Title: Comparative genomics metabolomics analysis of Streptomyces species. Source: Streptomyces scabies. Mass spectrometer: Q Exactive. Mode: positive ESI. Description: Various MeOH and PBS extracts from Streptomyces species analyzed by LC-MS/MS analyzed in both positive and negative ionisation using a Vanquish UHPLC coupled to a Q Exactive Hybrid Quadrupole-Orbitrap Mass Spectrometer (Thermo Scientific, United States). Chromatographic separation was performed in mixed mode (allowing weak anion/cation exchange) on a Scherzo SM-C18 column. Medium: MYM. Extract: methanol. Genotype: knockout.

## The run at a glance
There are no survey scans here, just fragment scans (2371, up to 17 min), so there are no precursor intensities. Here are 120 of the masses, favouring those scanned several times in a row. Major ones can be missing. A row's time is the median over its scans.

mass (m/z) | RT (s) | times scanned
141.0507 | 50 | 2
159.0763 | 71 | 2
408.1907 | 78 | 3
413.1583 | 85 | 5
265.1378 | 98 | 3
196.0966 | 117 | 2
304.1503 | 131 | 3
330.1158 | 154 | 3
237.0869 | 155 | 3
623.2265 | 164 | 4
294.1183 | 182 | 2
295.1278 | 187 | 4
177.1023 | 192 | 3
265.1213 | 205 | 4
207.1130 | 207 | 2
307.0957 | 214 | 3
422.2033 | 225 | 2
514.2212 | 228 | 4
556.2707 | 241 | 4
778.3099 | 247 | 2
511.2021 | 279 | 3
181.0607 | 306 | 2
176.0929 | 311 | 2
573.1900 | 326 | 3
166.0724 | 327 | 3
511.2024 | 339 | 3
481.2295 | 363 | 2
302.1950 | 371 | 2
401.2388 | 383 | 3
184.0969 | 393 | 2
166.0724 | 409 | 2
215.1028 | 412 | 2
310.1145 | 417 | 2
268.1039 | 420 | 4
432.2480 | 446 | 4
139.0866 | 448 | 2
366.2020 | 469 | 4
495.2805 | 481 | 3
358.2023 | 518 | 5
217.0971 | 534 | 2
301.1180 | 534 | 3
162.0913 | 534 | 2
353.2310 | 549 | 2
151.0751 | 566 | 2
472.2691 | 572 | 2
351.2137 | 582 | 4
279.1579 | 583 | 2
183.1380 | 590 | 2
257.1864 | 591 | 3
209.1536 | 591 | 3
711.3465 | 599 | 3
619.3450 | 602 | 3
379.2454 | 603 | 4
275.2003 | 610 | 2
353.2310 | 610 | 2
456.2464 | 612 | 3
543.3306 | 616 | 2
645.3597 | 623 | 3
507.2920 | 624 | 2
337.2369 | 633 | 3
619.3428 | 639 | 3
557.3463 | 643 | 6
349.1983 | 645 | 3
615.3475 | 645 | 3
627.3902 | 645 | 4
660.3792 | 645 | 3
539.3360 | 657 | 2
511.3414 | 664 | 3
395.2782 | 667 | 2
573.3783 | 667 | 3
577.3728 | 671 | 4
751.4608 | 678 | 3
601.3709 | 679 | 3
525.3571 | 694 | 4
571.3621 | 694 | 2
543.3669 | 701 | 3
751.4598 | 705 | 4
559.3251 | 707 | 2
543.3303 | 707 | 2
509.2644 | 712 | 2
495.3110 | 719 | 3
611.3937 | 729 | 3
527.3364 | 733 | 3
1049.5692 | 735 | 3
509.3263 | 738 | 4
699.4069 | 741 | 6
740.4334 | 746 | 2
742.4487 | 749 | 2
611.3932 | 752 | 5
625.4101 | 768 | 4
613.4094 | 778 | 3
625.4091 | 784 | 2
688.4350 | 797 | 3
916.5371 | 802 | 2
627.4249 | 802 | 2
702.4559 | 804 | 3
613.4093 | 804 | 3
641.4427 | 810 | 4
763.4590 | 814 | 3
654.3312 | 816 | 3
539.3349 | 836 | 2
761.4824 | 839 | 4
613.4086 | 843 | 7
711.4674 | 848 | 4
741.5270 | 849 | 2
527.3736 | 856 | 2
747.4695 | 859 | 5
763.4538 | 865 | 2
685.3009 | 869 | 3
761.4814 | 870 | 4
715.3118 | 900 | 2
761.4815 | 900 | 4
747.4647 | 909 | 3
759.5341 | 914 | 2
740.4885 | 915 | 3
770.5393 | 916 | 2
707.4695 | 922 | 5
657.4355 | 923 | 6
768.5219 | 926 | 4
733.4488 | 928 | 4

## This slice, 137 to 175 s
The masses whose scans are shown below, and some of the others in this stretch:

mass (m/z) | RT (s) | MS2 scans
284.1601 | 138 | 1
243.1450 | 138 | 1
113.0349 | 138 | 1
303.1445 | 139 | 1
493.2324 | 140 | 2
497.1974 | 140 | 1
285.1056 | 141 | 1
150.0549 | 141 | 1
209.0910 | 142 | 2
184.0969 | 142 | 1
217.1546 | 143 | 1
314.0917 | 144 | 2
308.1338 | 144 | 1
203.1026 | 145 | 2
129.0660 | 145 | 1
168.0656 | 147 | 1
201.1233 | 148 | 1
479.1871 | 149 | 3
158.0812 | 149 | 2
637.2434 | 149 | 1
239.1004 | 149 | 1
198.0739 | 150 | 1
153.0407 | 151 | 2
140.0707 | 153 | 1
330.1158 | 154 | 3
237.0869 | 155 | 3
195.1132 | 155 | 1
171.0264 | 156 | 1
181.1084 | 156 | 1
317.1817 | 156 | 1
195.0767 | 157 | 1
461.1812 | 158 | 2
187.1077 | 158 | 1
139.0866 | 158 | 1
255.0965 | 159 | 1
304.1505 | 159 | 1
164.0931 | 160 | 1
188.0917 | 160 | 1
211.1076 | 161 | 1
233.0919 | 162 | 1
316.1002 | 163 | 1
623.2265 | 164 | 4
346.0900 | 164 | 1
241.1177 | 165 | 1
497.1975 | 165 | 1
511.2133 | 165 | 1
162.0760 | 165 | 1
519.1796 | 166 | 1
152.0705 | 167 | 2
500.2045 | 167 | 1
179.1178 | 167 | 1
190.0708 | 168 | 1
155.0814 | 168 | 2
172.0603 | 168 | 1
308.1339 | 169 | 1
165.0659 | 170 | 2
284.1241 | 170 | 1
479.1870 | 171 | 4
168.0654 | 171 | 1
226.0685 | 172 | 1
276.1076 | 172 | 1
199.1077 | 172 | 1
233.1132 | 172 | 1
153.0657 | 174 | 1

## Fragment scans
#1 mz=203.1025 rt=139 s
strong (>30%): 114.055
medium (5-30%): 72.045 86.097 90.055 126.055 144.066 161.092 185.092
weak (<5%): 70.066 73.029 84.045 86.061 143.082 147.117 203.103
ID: C8H15N2O4+; most likely C8H14N2O4 as [M+H]+. No structure assigned. Class: Carboxylic acids and derivatives.
Fragment ions:
  m/z 72.045 C3H6NO+
  m/z 86.097 C5H12N+
  m/z 90.055 C3H8NO2+
  m/z 114.055 C5H8NO2+
  m/z 126.055 C6H8NO2+
  m/z 144.066 C6H10NO3+
  m/z 161.092 C6H13N2O3+
  m/z 185.092 C8H13N2O3+
  m/z 203.103 C8H15N2O4+ precursor
Ranked candidates for C8H14N2O4 [M+H]+:
  8% 3-(3-acetamidopropanoylamino)propanoic acid, CC(=O)NCCC(=O)NCCC(=O)O
  5% 2-[[(2S)-2-acetamidopropanoyl]amino]propanoic acid, CC(=O)NC(C)C(=O)NC(C)C(=O)O
  4% 2-(3-acetamidopropanoylamino)propanoic acid, CC(=O)NCCC(=O)NC(C)C(=O)O (in silico)
  83% other

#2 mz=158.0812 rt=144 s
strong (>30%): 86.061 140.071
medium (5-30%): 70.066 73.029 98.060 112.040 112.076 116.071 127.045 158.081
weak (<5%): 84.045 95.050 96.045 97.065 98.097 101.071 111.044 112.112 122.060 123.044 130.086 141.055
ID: Composition C7H12NO3+; not identified further.
Fragment ions:
  m/z 70.066 C4H8N+
  m/z 73.029 C3H5O2+
  m/z 86.061 C4H8NO+
  m/z 98.060 C5H8NO+
  m/z 112.040 C5H6NO2+
  m/z 112.076 C6H10NO+
  m/z 116.071 C5H10NO2+
  m/z 140.071 C7H10NO2+
  m/z 158.081 C7H12NO3+ precursor

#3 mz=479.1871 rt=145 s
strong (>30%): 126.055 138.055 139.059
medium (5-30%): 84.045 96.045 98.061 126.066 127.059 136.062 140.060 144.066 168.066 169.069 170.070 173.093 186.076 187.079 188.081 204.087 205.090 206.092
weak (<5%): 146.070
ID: Likely (NAG)(NAM)-None, CC(=O)NC1C(OC2C(CO)OC(O)C(NC(C)=O)C2OC(C)C(=O)O)OC(CO)C(O)C1O or a close isomer (C19H32N2O13, [M+H-H2O]+). Class: Organooxygen compounds.
Fragment ions:
  m/z 84.045 C4H6NO+
  m/z 96.045 C5H6NO+
  m/z 98.061 C5H8NO+
  m/z 126.055 C6H8NO2+
  m/z 136.062 C4H10NO4+
  m/z 138.055 C7H8NO2+
  m/z 144.066 C6H10NO3+
  m/z 168.066 C8H10NO3+
  m/z 173.093 C7H13N2O3+
  m/z 186.076 C8H12NO4+
  m/z 204.087 C8H14NO5+
Ranked candidates:
  12% (NAG)(NAM)-None, CC(=O)NC1C(OC2C(CO)OC(O)C(NC(C)=O)C2OC(C)C(=O)O)OC(CO)C(O)C1O as [M+H-H2O]+
  4% (NAG)(anNAM)-None, CC(=O)NC1C(OC2C3COC(O3)C(NC(C)=O)C2OC(C)C(=O)O)OC(CO)C(O)C1O as [M+H]+
  84% other

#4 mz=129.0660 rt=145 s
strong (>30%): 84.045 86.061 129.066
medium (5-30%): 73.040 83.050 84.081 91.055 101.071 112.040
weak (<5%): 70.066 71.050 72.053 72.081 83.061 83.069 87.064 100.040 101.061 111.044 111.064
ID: Composition C5H9N2O2+; not identified further.
Fragment ions:
  m/z 73.040 C2H5N2O+
  m/z 83.061 C4H7N2+
  m/z 84.045 C4H6NO+
  m/z 86.061 C4H8NO+
  m/z 101.071 C4H9N2O+
  m/z 112.040 C5H6NO2+
  m/z 129.066 C5H9N2O2+ precursor
Ranked candidates:
  46% 5,6-dihydro thymine, CC1CNC(=O)NC1=O as [M+H]+
  4% 2-methyl-2,5-dihydropyrazine-3,6-diol, CC1NC(=O)CNC1=O as [M+H]+
  3% beta-Ureidoisobutyric acid, CC(CNC(N)=O)C(=O)O as [M+H-H2O]+
  47% other

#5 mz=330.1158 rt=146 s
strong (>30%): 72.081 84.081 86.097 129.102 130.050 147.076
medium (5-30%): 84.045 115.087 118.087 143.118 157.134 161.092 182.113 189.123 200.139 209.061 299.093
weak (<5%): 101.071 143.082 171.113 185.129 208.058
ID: Composition C12H21NNaO8+; not identified further. A better scan would help confirm this. Some main peaks are unassigned, so the spectrum may be mixed.

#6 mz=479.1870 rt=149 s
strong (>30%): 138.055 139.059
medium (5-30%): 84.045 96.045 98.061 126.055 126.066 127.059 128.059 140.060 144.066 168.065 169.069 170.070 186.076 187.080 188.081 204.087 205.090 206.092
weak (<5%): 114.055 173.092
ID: Likely (NAG)(NAM)-None, CC(=O)NC1C(OC2C(CO)OC(O)C(NC(C)=O)C2OC(C)C(=O)O)OC(CO)C(O)C1O or a close isomer (C19H32N2O13, [M+H-H2O]+). Class: Organooxygen compounds.
Fragment ions:
  m/z 84.045 C4H6NO+
  m/z 96.045 C5H6NO+
  m/z 98.061 C5H8NO+
  m/z 114.055 C5H8NO2+
  m/z 126.055 C6H8NO2+
  m/z 138.055 C7H8NO2+
  m/z 144.066 C6H10NO3+
  m/z 168.065 C8H10NO3+
  m/z 173.092 C7H13N2O3+
  m/z 186.076 C8H12NO4+
  m/z 204.087 C8H14NO5+
Ranked candidates:
  12% (NAG)(NAM)-None, CC(=O)NC1C(OC2C(CO)OC(O)C(NC(C)=O)C2OC(C)C(=O)O)OC(CO)C(O)C1O as [M+H-H2O]+
  4% (NAG)(anNAM)-None, CC(=O)NC1C(OC2C3COC(O3)C(NC(C)=O)C2OC(C)C(=O)O)OC(CO)C(O)C1O as [M+H]+
  84% other

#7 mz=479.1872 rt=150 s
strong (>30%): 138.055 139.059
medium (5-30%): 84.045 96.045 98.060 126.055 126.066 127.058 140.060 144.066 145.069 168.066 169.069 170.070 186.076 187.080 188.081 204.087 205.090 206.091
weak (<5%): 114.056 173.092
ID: Likely (NAG)(NAM)-None, CC(=O)NC1C(OC2C(CO)OC(O)C(NC(C)=O)C2OC(C)C(=O)O)OC(CO)C(O)C1O or a close isomer (C19H32N2O13, [M+H-H2O]+). Class: Organooxygen compounds.
Fragment ions:
  m/z 84.045 C4H6NO+
  m/z 96.045 C5H6NO+
  m/z 98.060 C5H8NO+
  m/z 126.055 C6H8NO2+
  m/z 138.055 C7H8NO2+
  m/z 144.066 C6H10NO3+
  m/z 168.066 C8H10NO3+
  m/z 186.076 C8H12NO4+
  m/z 204.087 C8H14NO5+
Ranked candidates:
  12% (NAG)(NAM)-None, CC(=O)NC1C(OC2C(CO)OC(O)C(NC(C)=O)C2OC(C)C(=O)O)OC(CO)C(O)C1O as [M+H-H2O]+
  4% (NAG)(anNAM)-None, CC(=O)NC1C(OC2C3COC(O3)C(NC(C)=O)C2OC(C)C(=O)O)OC(CO)C(O)C1O as [M+H]+
  84% other

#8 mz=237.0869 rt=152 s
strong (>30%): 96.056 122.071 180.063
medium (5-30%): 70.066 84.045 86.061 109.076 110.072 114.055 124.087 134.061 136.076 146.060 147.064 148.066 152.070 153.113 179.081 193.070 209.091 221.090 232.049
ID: Composition C11H13N2O4+; not identified further. A better scan would help confirm this.

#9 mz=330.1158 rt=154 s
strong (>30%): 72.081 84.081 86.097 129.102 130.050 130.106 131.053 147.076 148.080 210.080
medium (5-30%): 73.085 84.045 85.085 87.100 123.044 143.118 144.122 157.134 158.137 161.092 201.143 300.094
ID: Composition C12H21NNaO8+; not identified further. A better scan would help confirm this.

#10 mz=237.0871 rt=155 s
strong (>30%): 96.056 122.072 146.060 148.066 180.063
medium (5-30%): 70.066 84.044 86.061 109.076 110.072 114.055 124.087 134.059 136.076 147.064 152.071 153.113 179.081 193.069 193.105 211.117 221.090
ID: Composition C11H13N2O4+; not identified further. A better scan would help confirm this.

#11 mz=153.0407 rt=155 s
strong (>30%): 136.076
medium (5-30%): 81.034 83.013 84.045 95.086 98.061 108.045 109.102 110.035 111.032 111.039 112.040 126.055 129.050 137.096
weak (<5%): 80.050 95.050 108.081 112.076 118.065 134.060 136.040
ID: C5H5N4O2+; most likely C5H4N4O2 as [M+H]+. No structure assigned. Some main peaks are unassigned, so the spectrum may be mixed.

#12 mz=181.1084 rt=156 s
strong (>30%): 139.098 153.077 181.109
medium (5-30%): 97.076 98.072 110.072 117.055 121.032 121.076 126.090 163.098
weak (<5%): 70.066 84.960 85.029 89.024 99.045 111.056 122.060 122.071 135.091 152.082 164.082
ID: Composition C8H13N4O+; not identified further.
Fragment ions:
  m/z 97.076 C5H9N2+
  m/z 98.072 C4H8N3+
  m/z 110.072 C5H8N3+
  m/z 121.076 C7H9N2+
  m/z 139.098 C6H11N4+
  m/z 153.077 C6H9N4O+
  m/z 163.098 C8H11N4+
  m/z 181.109 C8H13N4O+ precursor

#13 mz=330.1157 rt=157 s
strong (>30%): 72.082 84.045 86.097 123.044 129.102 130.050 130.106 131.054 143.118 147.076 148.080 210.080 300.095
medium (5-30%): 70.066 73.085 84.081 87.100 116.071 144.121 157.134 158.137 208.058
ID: Composition C12H21NNaO8+; not identified further. A better scan would help confirm this.

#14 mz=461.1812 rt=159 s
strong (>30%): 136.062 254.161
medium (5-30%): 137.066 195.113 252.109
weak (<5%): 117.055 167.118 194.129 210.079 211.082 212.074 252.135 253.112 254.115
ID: Candidate ion formulas, none certain: C17H29N6O7S+ 0.16. Small ions: 136.062 C5H6N5+. Often a marker: 136.062 (protonated adenine); isomers are possible.

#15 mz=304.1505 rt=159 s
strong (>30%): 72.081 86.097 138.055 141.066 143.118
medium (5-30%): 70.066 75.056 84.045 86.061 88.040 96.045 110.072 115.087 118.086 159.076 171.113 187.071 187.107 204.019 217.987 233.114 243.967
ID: C12H22N3O6+; most likely C12H21N3O6 as [M+H]+. No structure assigned.
Fragment ions:
  m/z 70.066 C4H8N+
  m/z 72.081 C4H10N+
  m/z 75.056 C2H7N2O+
  m/z 84.045 C4H6NO+
  m/z 86.061 C4H8NO+
  m/z 86.097 C5H12N+
  m/z 88.040 C3H6NO2+
  m/z 96.045 C5H6NO+
  m/z 110.072 C5H8N3+
  m/z 115.087 C5H11N2O+
  m/z 118.086 C5H12NO2+
  m/z 138.055 C7H8NO2+
  m/z 141.066 C6H9N2O2+
  m/z 143.118 C7H15N2O+
  m/z 159.076 C6H11N2O3+
  m/z 171.113 C8H15N2O2+
  m/z 187.071 C7H11N2O4+
  m/z 187.107 C8H15N2O3+
  m/z 233.114 C9H17N2O5+
Ranked candidates for C12H21N3O6 [M+H]+:
  9% Gly-Ile-Asp, CCC(C)C(NC(=O)CN)C(=O)NC(CC(=O)O)C(=O)O
  4% Gly-Leu-Asp, CC(C)CC(NC(=O)CN)C(=O)NC(CC(=O)O)C(=O)O
  87% other

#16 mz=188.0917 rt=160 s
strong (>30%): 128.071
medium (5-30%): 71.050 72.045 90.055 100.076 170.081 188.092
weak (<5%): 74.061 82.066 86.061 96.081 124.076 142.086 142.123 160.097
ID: C8H14NO4+; most likely C8H13NO4 as [M+H]+. No structure assigned.
Fragment ions:
  m/z 71.050 C4H7O+
  m/z 72.045 C3H6NO+
  m/z 90.055 C3H8NO2+
  m/z 100.076 C5H10NO+
  m/z 128.071 C6H10NO2+
  m/z 142.086 C7H12NO2+
  m/z 160.097 C7H14NO3+
  m/z 170.081 C8H12NO3+
  m/z 188.092 C8H14NO4+ precursor

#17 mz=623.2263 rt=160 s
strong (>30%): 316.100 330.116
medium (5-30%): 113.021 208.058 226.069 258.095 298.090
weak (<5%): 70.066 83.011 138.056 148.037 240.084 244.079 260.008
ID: Tentative composition C23H40N2NaO16+.
Fragment ions:
  m/z 83.011 C2H4NaO2+
  m/z 113.021 C3H6NaO3+
  m/z 208.058 C8H11NNaO4+
  m/z 226.069 C8H13NNaO5+
  m/z 244.079 C8H15NNaO6+
  m/z 258.095 C9H17NNaO6+
  m/z 298.090 C11H17NNaO7+
  m/z 316.100 C11H19NNaO8+
  m/z 330.116 C12H21NNaO8+

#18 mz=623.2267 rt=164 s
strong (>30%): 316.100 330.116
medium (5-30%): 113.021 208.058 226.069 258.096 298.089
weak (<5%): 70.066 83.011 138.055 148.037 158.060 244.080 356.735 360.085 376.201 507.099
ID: Tentative composition C23H40N2NaO16+.
Fragment ions:
  m/z 83.011 C2H4NaO2+
  m/z 113.021 C3H6NaO3+
  m/z 208.058 C8H11NNaO4+
  m/z 226.069 C8H13NNaO5+
  m/z 244.080 C8H15NNaO6+
  m/z 258.096 C9H17NNaO6+
  m/z 316.100 C11H19NNaO8+
  m/z 330.116 C12H21NNaO8+

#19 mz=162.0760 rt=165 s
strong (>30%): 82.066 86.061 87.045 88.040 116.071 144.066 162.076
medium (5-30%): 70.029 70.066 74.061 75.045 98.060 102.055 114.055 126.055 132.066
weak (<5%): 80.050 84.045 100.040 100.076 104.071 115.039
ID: Composition C6H12NO4+; not identified further. Class: Carboxylic acids and derivatives.
Fragment ions:
  m/z 70.029 C3H4NO+
  m/z 70.066 C4H8N+
  m/z 74.061 C3H8NO+
  m/z 75.045 C3H7O2+
  m/z 80.050 C5H6N+
  m/z 82.066 C5H8N+
  m/z 84.045 C4H6NO+
  m/z 86.061 C4H8NO+
  m/z 87.045 C4H7O2+
  m/z 88.040 C3H6NO2+
  m/z 98.060 C5H8NO+
  m/z 100.076 C5H10NO+
  m/z 102.055 C4H8NO2+
  m/z 114.055 C5H8NO2+
  m/z 116.071 C5H10NO2+
  m/z 126.055 C6H8NO2+
  m/z 132.066 C5H10NO3+
  m/z 144.066 C6H10NO3+
  m/z 162.076 C6H12NO4+ precursor

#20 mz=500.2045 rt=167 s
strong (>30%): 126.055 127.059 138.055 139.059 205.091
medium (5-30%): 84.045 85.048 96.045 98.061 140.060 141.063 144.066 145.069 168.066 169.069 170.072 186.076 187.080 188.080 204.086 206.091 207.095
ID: Small ions: 168.066 C8H10NO3+, 144.066 C6H10NO3+, 138.055 C7H8NO2+, 126.055 C6H8NO2+, 98.061 C5H8NO+, 96.045 C5H6NO+, 84.045 C4H6NO+. Often a marker: 84.045 (glutamate or glutamine fragment); isomers are possible.

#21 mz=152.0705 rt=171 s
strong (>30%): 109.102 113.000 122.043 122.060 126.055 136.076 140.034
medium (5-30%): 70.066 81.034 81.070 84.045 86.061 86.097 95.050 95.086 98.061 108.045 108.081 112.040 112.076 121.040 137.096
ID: C8H10NO2+; most likely C8H9NO2 as [M+H]+. No structure assigned.

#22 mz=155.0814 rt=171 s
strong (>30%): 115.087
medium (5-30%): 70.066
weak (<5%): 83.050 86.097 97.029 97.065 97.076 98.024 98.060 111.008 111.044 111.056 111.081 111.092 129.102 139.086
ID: Composition C7H11N2O2+; not identified further.
Fragment ions:
  m/z 70.066 C4H8N+
  m/z 97.076 C5H9N2+

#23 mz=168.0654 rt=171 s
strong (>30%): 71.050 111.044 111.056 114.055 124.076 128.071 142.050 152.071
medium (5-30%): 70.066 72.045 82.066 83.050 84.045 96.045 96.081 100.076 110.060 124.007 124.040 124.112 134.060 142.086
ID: Composition C8H10NO3+; not identified further.
Fragment ions:
  m/z 70.066 C4H8N+
  m/z 71.050 C4H7O+
  m/z 72.045 C3H6NO+
  m/z 82.066 C5H8N+
  m/z 83.050 C5H7O+
  m/z 84.045 C4H6NO+
  m/z 96.045 C5H6NO+
  m/z 96.081 C6H10N+
  m/z 110.060 C6H8NO+
  m/z 111.044 C6H7O2+
  m/z 114.055 C5H8NO2+
  m/z 124.040 C6H6NO2+
  m/z 124.076 C7H10NO+
  m/z 142.050 C6H8NO3+

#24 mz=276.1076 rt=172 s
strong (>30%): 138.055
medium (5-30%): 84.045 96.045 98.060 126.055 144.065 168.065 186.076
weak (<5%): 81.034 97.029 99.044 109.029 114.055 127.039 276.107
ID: Composition C11H18NO7+; not identified further. Class: Organooxygen compounds.
Fragment ions:
  m/z 84.045 C4H6NO+
  m/z 96.045 C5H6NO+
  m/z 98.060 C5H8NO+
  m/z 109.029 C6H5O2+
  m/z 126.055 C6H8NO2+
  m/z 138.055 C7H8NO2+
  m/z 144.065 C6H10NO3+
  m/z 168.065 C8H10NO3+
  m/z 186.076 C8H12NO4+
  m/z 276.107 C11H18NO7+ precursor

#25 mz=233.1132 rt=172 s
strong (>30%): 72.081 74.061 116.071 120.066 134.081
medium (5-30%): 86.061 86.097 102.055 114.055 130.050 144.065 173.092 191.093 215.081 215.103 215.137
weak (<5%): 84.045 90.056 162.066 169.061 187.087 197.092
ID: C9H17N2O5+; most likely C9H16N2O5 as [M+H]+. No structure assigned. Class: Carboxylic acids and derivatives.
Fragment ions:
  m/z 72.081 C4H10N+
  m/z 74.061 C3H8NO+
  m/z 84.045 C4H6NO+
  m/z 86.061 C4H8NO+
  m/z 86.097 C5H12N+
  m/z 102.055 C4H8NO2+
  m/z 114.055 C5H8NO2+
  m/z 116.071 C5H10NO2+
  m/z 120.066 C4H10NO3+
  m/z 130.050 C5H8NO3+
  m/z 134.081 C5H12NO3+
  m/z 144.065 C6H10NO3+
  m/z 169.061 C7H9N2O3+
  m/z 173.092 C7H13N2O3+
  m/z 215.103 C9H15N2O4+
Ranked candidates for C9H16N2O5 [M+H]+:
  21% 2-[[(2S)-2-acetamidopropanoyl]amino]-3-hydroxybutanoic acid, CC(=O)NC(C)C(=O)NC(C(=O)O)C(C)O (in silico)
  79% other

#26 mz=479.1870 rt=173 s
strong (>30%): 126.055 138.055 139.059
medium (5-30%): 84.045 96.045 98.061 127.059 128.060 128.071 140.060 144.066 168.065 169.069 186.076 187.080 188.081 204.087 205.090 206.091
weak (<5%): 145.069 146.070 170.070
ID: Likely (NAG)(NAM)-None, CC(=O)NC1C(OC2C(CO)OC(O)C(NC(C)=O)C2OC(C)C(=O)O)OC(CO)C(O)C1O or a close isomer (C19H32N2O13, [M+H-H2O]+). Class: Organooxygen compounds.
Fragment ions:
  m/z 84.045 C4H6NO+
  m/z 96.045 C5H6NO+
  m/z 98.061 C5H8NO+
  m/z 126.055 C6H8NO2+
  m/z 128.071 C6H10NO2+
  m/z 138.055 C7H8NO2+
  m/z 144.066 C6H10NO3+
  m/z 168.065 C8H10NO3+
  m/z 186.076 C8H12NO4+
  m/z 204.087 C8H14NO5+
Ranked candidates:
  12% (NAG)(NAM)-None, CC(=O)NC1C(OC2C(CO)OC(O)C(NC(C)=O)C2OC(C)C(=O)O)OC(CO)C(O)C1O as [M+H-H2O]+
  4% (NAG)(anNAM)-None, CC(=O)NC1C(OC2C3COC(O3)C(NC(C)=O)C2OC(C)C(=O)O)OC(CO)C(O)C1O as [M+H]+
  84% other

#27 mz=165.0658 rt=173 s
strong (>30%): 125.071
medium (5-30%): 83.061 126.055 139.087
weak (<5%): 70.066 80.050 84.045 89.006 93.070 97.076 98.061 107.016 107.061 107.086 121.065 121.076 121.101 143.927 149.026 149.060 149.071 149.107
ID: Tentative composition C8H9N2O2+.
Fragment ions:
  m/z 83.061 C4H7N2+
  m/z 126.055 C6H8NO2+

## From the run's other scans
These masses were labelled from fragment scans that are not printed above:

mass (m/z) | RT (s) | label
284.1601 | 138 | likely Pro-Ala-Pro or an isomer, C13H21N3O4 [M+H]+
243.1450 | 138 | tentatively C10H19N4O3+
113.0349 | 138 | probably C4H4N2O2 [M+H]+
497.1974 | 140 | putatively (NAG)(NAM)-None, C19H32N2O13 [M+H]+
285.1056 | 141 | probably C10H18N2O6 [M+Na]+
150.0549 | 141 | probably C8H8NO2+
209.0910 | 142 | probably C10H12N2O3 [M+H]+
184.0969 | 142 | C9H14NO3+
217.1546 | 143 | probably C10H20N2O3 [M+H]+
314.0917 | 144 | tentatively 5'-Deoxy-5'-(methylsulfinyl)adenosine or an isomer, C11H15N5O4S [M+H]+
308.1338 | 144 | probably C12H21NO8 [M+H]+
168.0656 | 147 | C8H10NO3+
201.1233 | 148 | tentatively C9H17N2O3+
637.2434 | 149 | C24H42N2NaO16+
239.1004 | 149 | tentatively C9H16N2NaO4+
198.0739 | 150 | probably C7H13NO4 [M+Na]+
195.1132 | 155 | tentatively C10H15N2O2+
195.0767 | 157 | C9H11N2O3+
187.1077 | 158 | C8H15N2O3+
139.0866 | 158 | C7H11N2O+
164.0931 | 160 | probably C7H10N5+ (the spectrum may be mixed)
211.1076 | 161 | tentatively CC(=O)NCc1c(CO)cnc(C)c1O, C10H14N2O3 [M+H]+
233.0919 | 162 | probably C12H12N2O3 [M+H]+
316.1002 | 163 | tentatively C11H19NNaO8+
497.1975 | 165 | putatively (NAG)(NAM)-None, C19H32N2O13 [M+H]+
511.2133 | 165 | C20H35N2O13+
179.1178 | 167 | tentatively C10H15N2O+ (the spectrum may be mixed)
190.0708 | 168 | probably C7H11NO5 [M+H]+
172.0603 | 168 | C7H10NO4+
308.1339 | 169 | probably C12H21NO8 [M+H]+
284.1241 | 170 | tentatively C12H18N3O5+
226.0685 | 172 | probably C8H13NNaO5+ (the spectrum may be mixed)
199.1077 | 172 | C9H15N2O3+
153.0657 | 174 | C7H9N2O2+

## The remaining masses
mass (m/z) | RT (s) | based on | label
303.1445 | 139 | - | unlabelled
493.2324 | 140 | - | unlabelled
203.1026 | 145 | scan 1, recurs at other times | probably C8H14N2O4 [M+H]+ (perhaps background, or a peak's tail)
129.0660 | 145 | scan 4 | C5H9N2O2+
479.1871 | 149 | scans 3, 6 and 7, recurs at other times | likely (NAG)(NAM)-None or an isomer, C19H32N2O13 [M+H-H2O]+ (perhaps background, or a peak's tail)
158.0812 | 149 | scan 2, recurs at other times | C7H12NO3+ (perhaps background, or a peak's tail)
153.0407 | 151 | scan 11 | probably C5H4N4O2 [M+H]+ (the spectrum may be mixed)
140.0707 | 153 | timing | probably [M+H-2H2O]+ of the molecule that gives 198.0739 (C7H13NO4)
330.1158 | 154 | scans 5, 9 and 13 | probably C12H21NNaO8+ (the spectrum may be mixed)
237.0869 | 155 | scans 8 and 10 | probably C11H13N2O4+
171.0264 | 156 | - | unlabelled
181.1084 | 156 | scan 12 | C8H13N4O+
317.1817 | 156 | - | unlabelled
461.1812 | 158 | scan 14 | unlabelled
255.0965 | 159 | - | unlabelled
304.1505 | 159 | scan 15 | probably C12H21N3O6 [M+H]+
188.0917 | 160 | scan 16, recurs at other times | probably C8H13NO4 [M+H]+ (perhaps background, or a peak's tail)
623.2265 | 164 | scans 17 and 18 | tentatively C23H40N2NaO16+
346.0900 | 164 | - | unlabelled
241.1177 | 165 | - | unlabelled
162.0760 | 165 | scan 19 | C6H12NO4+
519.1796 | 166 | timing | probably [M+Na]+ of the molecule that gives 497.1975 (putatively (NAG)(NAM)-None)
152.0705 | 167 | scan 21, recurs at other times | probably C8H9NO2 [M+H]+ (perhaps background, or a peak's tail)
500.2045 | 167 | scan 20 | unlabelled
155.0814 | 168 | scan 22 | C7H11N2O2+
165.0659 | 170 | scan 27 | tentatively C8H9N2O2+
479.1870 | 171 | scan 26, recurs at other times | likely (NAG)(NAM)-None or an isomer, C19H32N2O13 [M+H-H2O]+ (perhaps background, or a peak's tail)
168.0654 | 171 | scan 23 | C8H10NO3+
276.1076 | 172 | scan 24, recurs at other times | C11H18NO7+ (perhaps background, or a peak's tail)
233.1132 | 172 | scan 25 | probably C9H16N2O5 [M+H]+

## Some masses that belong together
- At 150 s, 2 masses probably come from one molecule, C7H13NO4: 198.0739 [M+Na]+ and 140.0707 [M+H-2H2O]+.
- At 165 s, 2 masses probably come from one molecule, putatively (NAG)(NAM)-None (C19H32N2O13): 497.1975 [M+H]+ and 519.1796 [M+Na]+.